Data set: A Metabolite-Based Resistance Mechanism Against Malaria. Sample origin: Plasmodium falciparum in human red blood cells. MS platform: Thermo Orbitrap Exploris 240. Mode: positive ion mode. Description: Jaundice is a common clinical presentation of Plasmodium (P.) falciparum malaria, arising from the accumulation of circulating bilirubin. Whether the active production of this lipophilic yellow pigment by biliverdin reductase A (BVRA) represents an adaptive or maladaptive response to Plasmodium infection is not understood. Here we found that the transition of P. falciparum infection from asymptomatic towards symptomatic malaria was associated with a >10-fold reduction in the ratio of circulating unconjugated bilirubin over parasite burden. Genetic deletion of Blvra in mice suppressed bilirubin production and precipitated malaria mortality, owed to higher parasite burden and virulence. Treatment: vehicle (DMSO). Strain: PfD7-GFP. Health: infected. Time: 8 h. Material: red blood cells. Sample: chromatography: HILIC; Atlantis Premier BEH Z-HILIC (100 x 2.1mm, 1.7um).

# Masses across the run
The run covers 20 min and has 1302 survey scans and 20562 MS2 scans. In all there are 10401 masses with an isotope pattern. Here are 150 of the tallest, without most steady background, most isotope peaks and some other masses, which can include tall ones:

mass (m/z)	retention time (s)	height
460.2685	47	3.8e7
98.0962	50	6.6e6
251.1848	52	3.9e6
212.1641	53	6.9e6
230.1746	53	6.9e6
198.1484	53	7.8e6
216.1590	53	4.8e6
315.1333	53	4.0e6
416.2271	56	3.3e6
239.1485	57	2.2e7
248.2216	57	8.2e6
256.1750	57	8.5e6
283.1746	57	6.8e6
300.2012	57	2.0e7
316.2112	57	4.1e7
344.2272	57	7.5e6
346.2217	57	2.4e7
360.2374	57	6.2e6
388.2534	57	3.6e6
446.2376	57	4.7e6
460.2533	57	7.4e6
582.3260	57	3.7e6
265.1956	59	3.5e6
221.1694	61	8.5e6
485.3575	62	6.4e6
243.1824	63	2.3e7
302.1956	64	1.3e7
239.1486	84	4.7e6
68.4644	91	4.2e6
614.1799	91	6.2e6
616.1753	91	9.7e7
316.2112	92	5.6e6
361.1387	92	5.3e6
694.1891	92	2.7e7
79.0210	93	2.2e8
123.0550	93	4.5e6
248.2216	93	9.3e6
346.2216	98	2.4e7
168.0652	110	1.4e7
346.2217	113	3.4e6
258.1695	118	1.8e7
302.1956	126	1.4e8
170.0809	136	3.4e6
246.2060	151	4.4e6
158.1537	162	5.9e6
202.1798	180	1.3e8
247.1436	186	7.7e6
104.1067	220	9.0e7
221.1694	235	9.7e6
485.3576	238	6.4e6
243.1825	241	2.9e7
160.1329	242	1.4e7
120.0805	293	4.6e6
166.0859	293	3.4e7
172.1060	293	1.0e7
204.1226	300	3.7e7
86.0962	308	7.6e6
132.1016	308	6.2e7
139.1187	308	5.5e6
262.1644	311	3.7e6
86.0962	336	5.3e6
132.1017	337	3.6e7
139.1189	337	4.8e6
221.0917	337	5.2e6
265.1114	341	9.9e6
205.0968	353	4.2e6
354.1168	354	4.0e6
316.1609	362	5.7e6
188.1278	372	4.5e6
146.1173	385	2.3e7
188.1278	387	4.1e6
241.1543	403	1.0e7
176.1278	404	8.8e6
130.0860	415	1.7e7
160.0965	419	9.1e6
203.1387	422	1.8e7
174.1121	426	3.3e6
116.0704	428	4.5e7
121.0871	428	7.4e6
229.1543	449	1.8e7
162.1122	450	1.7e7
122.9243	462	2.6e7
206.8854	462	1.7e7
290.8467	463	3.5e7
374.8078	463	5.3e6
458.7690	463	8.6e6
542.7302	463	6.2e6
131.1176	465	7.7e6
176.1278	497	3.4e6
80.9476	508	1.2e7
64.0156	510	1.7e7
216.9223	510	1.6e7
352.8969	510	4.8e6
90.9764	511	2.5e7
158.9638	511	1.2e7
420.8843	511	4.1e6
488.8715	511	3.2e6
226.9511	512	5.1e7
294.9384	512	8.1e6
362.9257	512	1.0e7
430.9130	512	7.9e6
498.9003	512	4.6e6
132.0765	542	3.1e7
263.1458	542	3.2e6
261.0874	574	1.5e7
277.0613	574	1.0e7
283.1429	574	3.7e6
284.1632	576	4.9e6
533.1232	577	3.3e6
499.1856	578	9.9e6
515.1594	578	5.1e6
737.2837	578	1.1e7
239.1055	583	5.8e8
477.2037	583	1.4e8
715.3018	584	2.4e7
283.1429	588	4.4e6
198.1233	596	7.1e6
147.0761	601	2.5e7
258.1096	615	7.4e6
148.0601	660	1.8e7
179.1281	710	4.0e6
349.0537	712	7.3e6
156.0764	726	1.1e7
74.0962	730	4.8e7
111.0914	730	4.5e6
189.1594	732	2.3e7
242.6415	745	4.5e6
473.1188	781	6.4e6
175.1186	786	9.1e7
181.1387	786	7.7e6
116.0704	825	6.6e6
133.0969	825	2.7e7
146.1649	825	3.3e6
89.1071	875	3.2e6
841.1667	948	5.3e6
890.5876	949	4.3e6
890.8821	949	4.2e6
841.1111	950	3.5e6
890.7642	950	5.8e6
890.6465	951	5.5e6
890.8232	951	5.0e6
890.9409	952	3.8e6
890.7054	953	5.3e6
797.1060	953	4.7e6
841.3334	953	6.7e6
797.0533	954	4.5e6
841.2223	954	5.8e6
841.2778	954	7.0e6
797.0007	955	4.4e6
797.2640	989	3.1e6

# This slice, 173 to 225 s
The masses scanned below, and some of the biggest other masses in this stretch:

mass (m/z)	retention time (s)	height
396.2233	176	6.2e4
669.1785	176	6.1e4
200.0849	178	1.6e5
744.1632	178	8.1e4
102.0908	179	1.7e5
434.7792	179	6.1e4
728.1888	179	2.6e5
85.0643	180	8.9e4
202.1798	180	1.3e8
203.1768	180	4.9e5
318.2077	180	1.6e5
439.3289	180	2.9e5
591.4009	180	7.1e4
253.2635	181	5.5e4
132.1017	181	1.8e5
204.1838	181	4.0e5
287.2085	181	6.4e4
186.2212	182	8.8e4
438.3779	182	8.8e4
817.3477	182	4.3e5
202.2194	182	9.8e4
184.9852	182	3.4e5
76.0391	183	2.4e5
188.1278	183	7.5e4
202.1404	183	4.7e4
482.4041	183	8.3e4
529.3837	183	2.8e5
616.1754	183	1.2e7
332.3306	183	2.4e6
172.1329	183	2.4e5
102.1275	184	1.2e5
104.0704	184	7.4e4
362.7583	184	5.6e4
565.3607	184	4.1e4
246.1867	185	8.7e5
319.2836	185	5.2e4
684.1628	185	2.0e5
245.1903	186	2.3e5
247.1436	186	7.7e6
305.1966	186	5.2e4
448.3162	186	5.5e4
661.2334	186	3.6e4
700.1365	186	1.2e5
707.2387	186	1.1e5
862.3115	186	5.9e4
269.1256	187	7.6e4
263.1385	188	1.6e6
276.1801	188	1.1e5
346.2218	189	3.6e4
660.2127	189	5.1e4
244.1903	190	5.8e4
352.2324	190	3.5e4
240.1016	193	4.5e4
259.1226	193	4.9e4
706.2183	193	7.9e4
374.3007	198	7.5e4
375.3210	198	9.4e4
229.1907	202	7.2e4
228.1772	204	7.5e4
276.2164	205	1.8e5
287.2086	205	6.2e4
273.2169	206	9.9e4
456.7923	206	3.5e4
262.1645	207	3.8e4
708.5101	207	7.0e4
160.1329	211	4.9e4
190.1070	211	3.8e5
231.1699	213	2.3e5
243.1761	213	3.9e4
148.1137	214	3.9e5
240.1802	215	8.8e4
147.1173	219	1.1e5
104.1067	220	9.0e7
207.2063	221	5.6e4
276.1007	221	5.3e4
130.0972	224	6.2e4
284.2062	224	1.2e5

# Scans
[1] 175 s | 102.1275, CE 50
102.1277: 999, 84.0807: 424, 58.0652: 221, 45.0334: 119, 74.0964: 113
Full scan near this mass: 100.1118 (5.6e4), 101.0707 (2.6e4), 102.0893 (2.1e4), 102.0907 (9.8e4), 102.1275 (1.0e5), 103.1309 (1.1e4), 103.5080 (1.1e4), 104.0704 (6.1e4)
Likely formula C6H15N ([M+H]+, ion C6H16N+). The spectrum may be mixed.

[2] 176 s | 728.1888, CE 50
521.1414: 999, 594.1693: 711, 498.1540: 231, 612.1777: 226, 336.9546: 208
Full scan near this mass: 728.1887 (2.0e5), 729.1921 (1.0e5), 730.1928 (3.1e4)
Candidate ion formulas, none certain: C24H42NO22S+, score 0.45.

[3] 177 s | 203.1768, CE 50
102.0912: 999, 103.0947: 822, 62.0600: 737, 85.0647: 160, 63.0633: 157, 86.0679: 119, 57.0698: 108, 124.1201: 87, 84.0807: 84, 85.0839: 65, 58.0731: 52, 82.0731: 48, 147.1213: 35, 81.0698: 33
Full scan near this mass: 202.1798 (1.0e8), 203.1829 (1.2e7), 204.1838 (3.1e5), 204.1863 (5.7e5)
The ion at 102.0912 would be the monomer if this is a proton-bound dimer. Small ions: 102.0912 C5H12NO+, 85.0647 C5H9O+, 84.0807 C5H10N+, 62.0600 C2H8NO+, 57.0698 C4H9+. The spectrum may be mixed.

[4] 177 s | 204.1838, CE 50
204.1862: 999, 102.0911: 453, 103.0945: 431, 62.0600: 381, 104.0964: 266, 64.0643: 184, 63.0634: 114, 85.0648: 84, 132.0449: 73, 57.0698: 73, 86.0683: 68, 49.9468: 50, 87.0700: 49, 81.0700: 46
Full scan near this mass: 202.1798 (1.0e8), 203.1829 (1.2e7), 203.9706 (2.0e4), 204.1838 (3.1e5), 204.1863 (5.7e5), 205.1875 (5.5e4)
No confident match or formula.

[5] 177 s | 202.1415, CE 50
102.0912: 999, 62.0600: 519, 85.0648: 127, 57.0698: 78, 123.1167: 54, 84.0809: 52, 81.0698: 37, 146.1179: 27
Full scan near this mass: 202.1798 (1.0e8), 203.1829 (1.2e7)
Ion formula probably C13H17N2+. The selected precursor is its M+1 isotope peak. The spectrum may be mixed.

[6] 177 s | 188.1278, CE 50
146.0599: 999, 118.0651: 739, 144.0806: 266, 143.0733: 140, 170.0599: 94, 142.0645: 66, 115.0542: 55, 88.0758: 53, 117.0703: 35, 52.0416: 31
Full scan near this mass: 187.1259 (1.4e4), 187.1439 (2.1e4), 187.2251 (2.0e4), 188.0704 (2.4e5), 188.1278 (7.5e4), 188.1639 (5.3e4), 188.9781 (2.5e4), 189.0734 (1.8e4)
Ion formula C9H18NO3+; adduct and structure open. This scan alone may not settle the call. Some main peaks are unassigned, so the spectrum may be mixed. The spectrum may be mixed.

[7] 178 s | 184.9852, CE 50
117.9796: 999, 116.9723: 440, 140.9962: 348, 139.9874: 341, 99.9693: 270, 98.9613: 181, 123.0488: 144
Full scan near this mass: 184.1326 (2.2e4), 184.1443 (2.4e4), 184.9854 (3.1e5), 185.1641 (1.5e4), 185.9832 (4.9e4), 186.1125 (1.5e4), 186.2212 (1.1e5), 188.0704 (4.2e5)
Likely inorganic or metal-containing ion. (p = 0.80)

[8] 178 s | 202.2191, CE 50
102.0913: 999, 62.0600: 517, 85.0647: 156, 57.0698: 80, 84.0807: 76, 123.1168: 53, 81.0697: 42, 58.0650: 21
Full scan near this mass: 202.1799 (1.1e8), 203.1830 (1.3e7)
No annotation. The spectrum may be mixed.

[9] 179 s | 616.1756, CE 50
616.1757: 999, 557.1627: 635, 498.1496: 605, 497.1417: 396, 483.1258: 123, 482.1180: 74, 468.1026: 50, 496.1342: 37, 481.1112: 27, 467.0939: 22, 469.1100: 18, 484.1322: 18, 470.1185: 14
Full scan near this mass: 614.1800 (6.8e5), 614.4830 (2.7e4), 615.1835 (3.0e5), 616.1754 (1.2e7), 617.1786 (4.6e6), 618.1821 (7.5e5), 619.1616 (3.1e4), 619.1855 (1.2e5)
Candidate ion formulas, none certain: C28H30N3O13+, score 0.22.

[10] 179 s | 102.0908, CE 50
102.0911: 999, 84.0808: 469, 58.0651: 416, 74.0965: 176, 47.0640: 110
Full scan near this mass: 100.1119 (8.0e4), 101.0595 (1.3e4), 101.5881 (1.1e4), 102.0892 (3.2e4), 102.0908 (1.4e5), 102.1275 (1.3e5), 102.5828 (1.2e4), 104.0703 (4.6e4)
Ion formula probably C5H12NO+. Possibly formed in the source. (p = 0.83) The spectrum may be mixed.
Assigned peaks: m/z 58.0651 C3H8N+ loss of C2H4O | m/z 74.0965 C4H12N+ loss of CO | m/z 84.0808 C5H10N+ loss of H2O | m/z 102.0911 C5H12NO+ precursor

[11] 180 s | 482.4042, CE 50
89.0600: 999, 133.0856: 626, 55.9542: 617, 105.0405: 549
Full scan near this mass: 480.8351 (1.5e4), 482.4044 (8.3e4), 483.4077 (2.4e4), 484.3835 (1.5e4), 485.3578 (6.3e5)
Likely formula C25H52O7 ([M+NH4]+, ion C25H56NO7+). This scan alone may not settle the call. (p = 0.83).
Ranked candidates for C25H52O7 [M+NH4]+: CCCCCCCCCCCCCOCCOCCOCCOCCOCCOCCO (23%) | CC(C)CCCCCCCCCCOCCOCCOCCOCCOCCOCCO (4%) | none of these (73%)

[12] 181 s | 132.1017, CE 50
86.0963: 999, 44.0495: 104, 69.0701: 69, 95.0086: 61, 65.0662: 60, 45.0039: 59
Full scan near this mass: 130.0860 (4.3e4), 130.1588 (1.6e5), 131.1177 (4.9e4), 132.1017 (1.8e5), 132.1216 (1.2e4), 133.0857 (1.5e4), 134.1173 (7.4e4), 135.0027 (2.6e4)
[M+H]+ of C6H13NO2; probably Leucine, CC(C)CC(N)C(=O)O or a near isomer. (p = 0.81). Class: Carboxylic acids and derivatives.
Assigned peaks: m/z 44.0495 C2H6N+ loss of C4H8O2 | m/z 69.0701 C5H9+ loss of CH5NO2 | m/z 86.0963 C5H12N+ loss of CH2O2

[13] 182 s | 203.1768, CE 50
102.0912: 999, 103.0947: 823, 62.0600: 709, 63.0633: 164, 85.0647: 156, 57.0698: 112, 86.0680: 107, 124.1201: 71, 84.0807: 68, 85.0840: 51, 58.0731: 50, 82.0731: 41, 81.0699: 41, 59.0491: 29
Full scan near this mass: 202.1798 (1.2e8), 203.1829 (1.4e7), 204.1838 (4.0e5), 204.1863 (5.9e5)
The ion at 102.0912 would be the monomer if this is a proton-bound dimer. Small ions: 102.0912 C5H12NO+, 85.0647 C5H9O+, 84.0807 C5H10N+, 62.0600 C2H8NO+, 57.0698 C4H9+. The spectrum may be mixed.

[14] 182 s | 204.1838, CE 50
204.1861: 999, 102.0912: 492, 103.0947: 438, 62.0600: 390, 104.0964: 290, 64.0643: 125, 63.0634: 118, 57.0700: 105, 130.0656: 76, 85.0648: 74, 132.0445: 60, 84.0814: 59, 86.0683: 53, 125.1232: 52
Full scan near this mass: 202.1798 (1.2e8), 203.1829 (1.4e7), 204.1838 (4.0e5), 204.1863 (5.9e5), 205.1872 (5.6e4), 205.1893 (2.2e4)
Unassigned.

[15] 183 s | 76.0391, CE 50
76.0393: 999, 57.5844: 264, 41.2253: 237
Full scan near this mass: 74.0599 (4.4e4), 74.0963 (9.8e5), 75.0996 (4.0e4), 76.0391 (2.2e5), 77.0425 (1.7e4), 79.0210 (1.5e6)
Ion formula probably C2H6NO2+. This scan alone may not settle the call.

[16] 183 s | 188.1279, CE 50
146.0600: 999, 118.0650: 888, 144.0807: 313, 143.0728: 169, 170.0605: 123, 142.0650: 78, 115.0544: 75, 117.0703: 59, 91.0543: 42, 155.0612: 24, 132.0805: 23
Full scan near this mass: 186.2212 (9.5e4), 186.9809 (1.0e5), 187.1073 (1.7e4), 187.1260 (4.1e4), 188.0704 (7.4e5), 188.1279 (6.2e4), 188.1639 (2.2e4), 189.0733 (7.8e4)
Ion formula C9H18NO3+; adduct and structure open. This scan alone may not settle the call. Some main peaks are unassigned, so the spectrum may be mixed. The spectrum may be mixed.

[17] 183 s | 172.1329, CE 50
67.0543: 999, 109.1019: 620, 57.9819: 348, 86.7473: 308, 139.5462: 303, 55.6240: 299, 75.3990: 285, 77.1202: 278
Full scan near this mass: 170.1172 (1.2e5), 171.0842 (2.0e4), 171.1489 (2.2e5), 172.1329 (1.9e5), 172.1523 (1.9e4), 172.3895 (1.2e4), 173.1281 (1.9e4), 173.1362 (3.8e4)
Ion formula C9H18NO2+; adduct and structure open. Some main peaks are unassigned, so the spectrum may be mixed.

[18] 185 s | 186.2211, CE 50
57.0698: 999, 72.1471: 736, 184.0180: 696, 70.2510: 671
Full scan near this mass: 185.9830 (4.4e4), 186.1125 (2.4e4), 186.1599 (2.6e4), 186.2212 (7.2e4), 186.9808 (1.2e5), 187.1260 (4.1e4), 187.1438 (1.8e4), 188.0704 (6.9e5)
Ion formula C12H28N+; adduct and structure open. This scan alone may not settle the call. Some main peaks are unassigned, so the spectrum may be mixed. The spectrum may be mixed.

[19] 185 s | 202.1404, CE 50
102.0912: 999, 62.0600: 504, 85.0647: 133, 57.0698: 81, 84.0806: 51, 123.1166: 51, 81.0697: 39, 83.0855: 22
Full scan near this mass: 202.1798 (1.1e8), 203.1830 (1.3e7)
Small ions: 62.0600 C2H8NO+. The spectrum may be mixed.

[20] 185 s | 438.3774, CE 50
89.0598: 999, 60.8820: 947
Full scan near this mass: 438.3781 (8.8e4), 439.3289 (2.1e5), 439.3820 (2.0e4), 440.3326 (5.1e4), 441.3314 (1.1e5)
Ion formula probably C23H52NO6+. This scan alone may not settle the call. (p = 0.69).
Ranked candidates for C23H48O6 [M+NH4]+: 2-[2-[2-[2-(2-tridecoxyethoxy)ethoxy]ethoxy]ethoxy]ethanol, CCCCCCCCCCCCCOCCOCCOCCOCCOCCO (10%) | none of these (90%)

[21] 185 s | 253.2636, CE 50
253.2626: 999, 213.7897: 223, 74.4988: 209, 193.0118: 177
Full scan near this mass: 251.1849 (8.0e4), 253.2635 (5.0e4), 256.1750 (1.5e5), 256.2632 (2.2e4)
Ion formula probably C16H33N2+. This scan alone may not settle the call.

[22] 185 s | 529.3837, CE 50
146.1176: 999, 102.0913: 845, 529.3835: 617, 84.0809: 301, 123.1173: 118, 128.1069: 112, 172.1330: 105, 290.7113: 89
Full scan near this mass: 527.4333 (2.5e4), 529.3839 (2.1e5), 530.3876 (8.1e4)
Likely formula C28H52N2O7 ([M+H]+, ion C28H53N2O7+). (p = 0.92).
Assigned peaks: m/z 84.0809 C5H10N+ | m/z 102.0913 C5H12NO+ | m/z 123.1173 C9H15+ | m/z 128.1069 C7H14NO+ | m/z 146.1176 C7H16NO2+ | m/z 172.1330 C9H18NO2+ | m/z 529.3835 C28H53N2O7+ precursor

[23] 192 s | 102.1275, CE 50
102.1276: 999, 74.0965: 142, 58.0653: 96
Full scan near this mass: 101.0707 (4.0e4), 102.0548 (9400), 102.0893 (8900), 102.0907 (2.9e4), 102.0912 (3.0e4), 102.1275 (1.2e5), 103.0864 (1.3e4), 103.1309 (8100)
Likely formula C6H15N ([M+H]+, ion C6H16N+). (p = 0.91). Class: Organonitrogen compounds.
Assigned peaks: m/z 58.0653 C3H8N+ loss of C3H8 | m/z 74.0965 C4H12N+ loss of C2H4 | m/z 102.1276 C6H16N+ precursor
Ranked candidates for C6H15N [M+H]+: Triethylamine, CCN(CC)CC (45%) | none of these (55%)

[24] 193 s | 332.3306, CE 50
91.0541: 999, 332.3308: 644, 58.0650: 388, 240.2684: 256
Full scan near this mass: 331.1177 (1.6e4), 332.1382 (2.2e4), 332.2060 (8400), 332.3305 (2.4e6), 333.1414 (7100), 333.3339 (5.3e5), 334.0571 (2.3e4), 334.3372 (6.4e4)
[M]+ of C23H42N: Benzyl-dimethyl-tetradecylammonium, CCCCCCCCCCCCCC[N+](C)(C)Cc1ccccc1, or an isomer much like it. (p = 0.97). Class: Benzene and substituted derivatives.
Assigned peaks: m/z 58.0650 C3H8N+ | m/z 91.0541 C7H7+ | m/z 240.2684 C16H34N+ loss of C7H8 | m/z 332.3308 C23H42N+ precursor

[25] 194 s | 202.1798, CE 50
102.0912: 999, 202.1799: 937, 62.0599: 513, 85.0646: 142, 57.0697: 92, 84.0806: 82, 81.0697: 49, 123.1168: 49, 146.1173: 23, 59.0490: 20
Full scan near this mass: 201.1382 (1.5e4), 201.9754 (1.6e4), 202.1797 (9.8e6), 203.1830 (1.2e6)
4-Hydroxy-1-(2-hydroxyethyl)-2,2,6,6-tetramethylpiperidine, C11H23NO2, [M+H]+, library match (level 2). SMILES CC1(C)CC(O)CC(C)(C)N1CCO.
Assigned peaks: m/z 57.0697 C4H9+ loss of C7H15NO2 | m/z 59.0490 C3H7O+ loss of C8H17NO | m/z 62.0599 C2H8NO+ loss of C9H16O | m/z 81.0697 C6H9+ | m/z 84.0806 C5H10N+ tetrahydropyridinium (piperidine type) | m/z 85.0646 C5H9O+ loss of C6H15NO | m/z 102.0912 C5H12NO+ loss of C6H12O | m/z 123.1168 C9H15+ | m/z 146.1173 C7H16NO2+ loss of C4H8 | m/z 202.1799 C11H24NO2+ precursor

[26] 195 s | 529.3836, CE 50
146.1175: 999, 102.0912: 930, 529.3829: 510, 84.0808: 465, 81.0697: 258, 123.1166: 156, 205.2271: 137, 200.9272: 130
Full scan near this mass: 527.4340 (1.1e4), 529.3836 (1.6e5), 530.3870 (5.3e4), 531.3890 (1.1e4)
Ion formula C28H53N2O7+; adduct and structure open. (p = 0.99).
Assigned peaks: m/z 81.0697 C6H9+ | m/z 84.0808 C5H10N+ | m/z 102.0912 C5H12NO+ | m/z 123.1166 C9H15+ | m/z 146.1175 C7H16NO2+ | m/z 529.3829 C28H53N2O7+ precursor

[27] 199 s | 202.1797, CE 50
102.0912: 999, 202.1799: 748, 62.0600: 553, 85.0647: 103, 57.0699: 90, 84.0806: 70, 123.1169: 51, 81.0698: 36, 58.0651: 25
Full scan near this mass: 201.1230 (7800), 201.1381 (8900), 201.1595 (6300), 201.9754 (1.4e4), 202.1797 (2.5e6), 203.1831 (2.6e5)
Neutral formula C11H23NO2 ([M+H]+); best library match 4-Hydroxy-1-(2-hydroxyethyl)-2,2,6,6-tetramethylpiperidine, SMILES CC1(C)CC(O)CC(C)(C)N1CCO.
Assigned peaks: m/z 57.0699 C4H9+ loss of C7H15NO2 | m/z 58.0651 C3H8N+ loss of C8H16O2 | m/z 62.0600 C2H8NO+ loss of C9H16O | m/z 81.0698 C6H9+ | m/z 84.0806 C5H10N+ tetrahydropyridinium (piperidine type) | m/z 85.0647 C5H9O+ loss of C6H15NO | m/z 102.0912 C5H12NO+ loss of C6H12O | m/z 123.1169 C9H15+ | m/z 202.1799 C11H24NO2+ precursor

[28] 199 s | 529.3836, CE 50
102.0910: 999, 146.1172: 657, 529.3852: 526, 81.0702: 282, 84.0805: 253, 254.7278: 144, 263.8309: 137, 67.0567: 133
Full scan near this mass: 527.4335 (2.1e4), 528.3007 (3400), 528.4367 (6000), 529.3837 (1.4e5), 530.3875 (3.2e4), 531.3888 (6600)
Ion formula C28H53N2O7+; adduct and structure open. (p = 0.99).
Assigned peaks: m/z 81.0702 C6H9+ | m/z 84.0805 C5H10N+ | m/z 102.0910 C5H12NO+ | m/z 146.1172 C7H16NO2+ | m/z 529.3852 C28H53N2O7+ precursor

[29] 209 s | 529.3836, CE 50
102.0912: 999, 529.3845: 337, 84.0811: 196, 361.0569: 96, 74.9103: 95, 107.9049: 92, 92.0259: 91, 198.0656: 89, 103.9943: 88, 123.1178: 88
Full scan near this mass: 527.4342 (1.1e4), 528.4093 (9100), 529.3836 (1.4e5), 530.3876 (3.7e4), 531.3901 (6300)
Likely formula C28H52N2O7 ([M+H]+, ion C28H53N2O7+). This scan alone may not settle the call. (p = 0.87).
Assigned peaks: m/z 84.0811 C5H10N+ | m/z 102.0912 C5H12NO+ | m/z 529.3845 C28H53N2O7+ precursor

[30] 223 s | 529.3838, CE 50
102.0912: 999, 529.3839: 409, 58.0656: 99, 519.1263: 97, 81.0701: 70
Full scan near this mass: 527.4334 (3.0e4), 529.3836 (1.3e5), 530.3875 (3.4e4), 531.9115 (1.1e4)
Ion formula probably C28H53N2O7+. (p = 0.51).
Assigned peaks: m/z 58.0656 C3H8N+ | m/z 81.0701 C6H9+ | m/z 102.0912 C5H12NO+ | m/z 529.3839 C28H53N2O7+ precursor
Ranked candidates for C28H52N2O7 [M+H]+: CCC1OC(=O)C(C)C(=O)C(C)C(C)C(C)(OC)CC(C)C(=NCOCCN(C)C)C(C)C(O)C1(C)O (16%) | none of these (84%)

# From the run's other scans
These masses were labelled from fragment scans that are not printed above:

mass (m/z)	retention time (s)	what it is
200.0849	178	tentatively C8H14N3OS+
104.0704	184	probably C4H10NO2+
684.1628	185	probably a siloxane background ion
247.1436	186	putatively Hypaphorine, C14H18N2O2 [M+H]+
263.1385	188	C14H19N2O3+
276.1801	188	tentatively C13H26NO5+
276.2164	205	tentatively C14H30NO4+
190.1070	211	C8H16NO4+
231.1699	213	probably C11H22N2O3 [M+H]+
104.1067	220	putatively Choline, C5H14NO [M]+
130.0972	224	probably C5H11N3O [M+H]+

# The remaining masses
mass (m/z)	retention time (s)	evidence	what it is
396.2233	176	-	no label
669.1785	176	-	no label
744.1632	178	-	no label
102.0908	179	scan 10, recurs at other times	tentatively C5H12NO+ (the spectrum may be mixed) (perhaps background, or a peak's tail)
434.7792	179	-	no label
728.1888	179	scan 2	no label
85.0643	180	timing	probably an in-source fragment of the molecule that gives 202.1798 (C11H23NO2), usually a lab contaminant
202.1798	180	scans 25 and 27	putatively 4-Hydroxy-1-(2-hydroxyethyl)-2,2,6,6-tetramethylpiperidine, C11H23NO2 [M+H]+, usually a lab contaminant
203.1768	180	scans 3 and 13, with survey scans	probably an isotope peak of 202.1798
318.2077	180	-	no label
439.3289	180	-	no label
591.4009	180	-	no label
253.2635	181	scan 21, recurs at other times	tentatively C16H33N2+ (perhaps background, or a peak's tail)
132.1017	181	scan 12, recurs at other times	likely Leucine or an isomer, C6H13NO2 [M+H]+ (perhaps background, or a peak's tail)
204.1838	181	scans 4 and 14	no label
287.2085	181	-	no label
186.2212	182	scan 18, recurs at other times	probably C12H28N+ (the spectrum may be mixed) (perhaps background, or a peak's tail)
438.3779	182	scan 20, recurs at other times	tentatively C23H52NO6+ (perhaps background, or a peak's tail)
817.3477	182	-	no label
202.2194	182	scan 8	no label
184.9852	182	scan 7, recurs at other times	probably an inorganic or metal-containing ion (perhaps background, or a peak's tail)
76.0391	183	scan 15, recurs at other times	tentatively C2H6NO2+ (perhaps background, or a peak's tail)
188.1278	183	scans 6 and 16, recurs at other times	probably C9H18NO3+ (the spectrum may be mixed) (perhaps background, or a peak's tail)
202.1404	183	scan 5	perhaps an isotope peak of C13H17N2+
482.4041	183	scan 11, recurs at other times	probably C25H52O7 [M+NH4]+ (perhaps background, or a peak's tail)
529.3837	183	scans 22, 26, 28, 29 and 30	probably C28H52N2O7 [M+H]+
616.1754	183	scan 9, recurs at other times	no label (perhaps background, or a peak's tail)
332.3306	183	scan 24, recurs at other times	Benzyl-dimethyl-tetradecylammonium or an isomer, C23H42N [M]+, usually a lab contaminant (perhaps background, or a peak's tail)
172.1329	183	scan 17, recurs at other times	probably C9H18NO2+ (the spectrum may be mixed) (perhaps background, or a peak's tail)
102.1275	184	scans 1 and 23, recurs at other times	probably C6H15N [M+H]+ (the spectrum may be mixed) (perhaps background, or a peak's tail)
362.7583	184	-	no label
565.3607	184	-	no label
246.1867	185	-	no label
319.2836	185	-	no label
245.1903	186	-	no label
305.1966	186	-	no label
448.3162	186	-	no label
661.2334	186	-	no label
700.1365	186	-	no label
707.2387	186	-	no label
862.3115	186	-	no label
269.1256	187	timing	probably [M+Na]+ of the molecule that gives 247.1436 (putatively Hypaphorine)
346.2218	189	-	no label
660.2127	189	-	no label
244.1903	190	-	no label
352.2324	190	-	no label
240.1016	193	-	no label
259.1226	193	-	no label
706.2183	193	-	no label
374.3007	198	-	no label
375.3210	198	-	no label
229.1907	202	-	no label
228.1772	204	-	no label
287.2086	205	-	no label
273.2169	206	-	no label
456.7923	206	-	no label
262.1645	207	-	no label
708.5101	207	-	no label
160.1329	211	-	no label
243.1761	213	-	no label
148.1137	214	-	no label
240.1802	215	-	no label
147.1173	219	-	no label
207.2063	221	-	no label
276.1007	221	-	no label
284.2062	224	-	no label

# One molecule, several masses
- At 180 s, 2 masses probably come from one molecule, putatively 4-Hydroxy-1-(2-hydroxyethyl)-2,2,6,6-tetramethylpiperidine (C11H23NO2), usually a lab contaminant: 202.1798 [M+H]+ and 85.0643 fragment.
- At 186 s, 2 masses probably come from one molecule, putatively Hypaphorine (C14H18N2O2): 247.1436 [M+H]+ and 269.1256 [M+Na]+.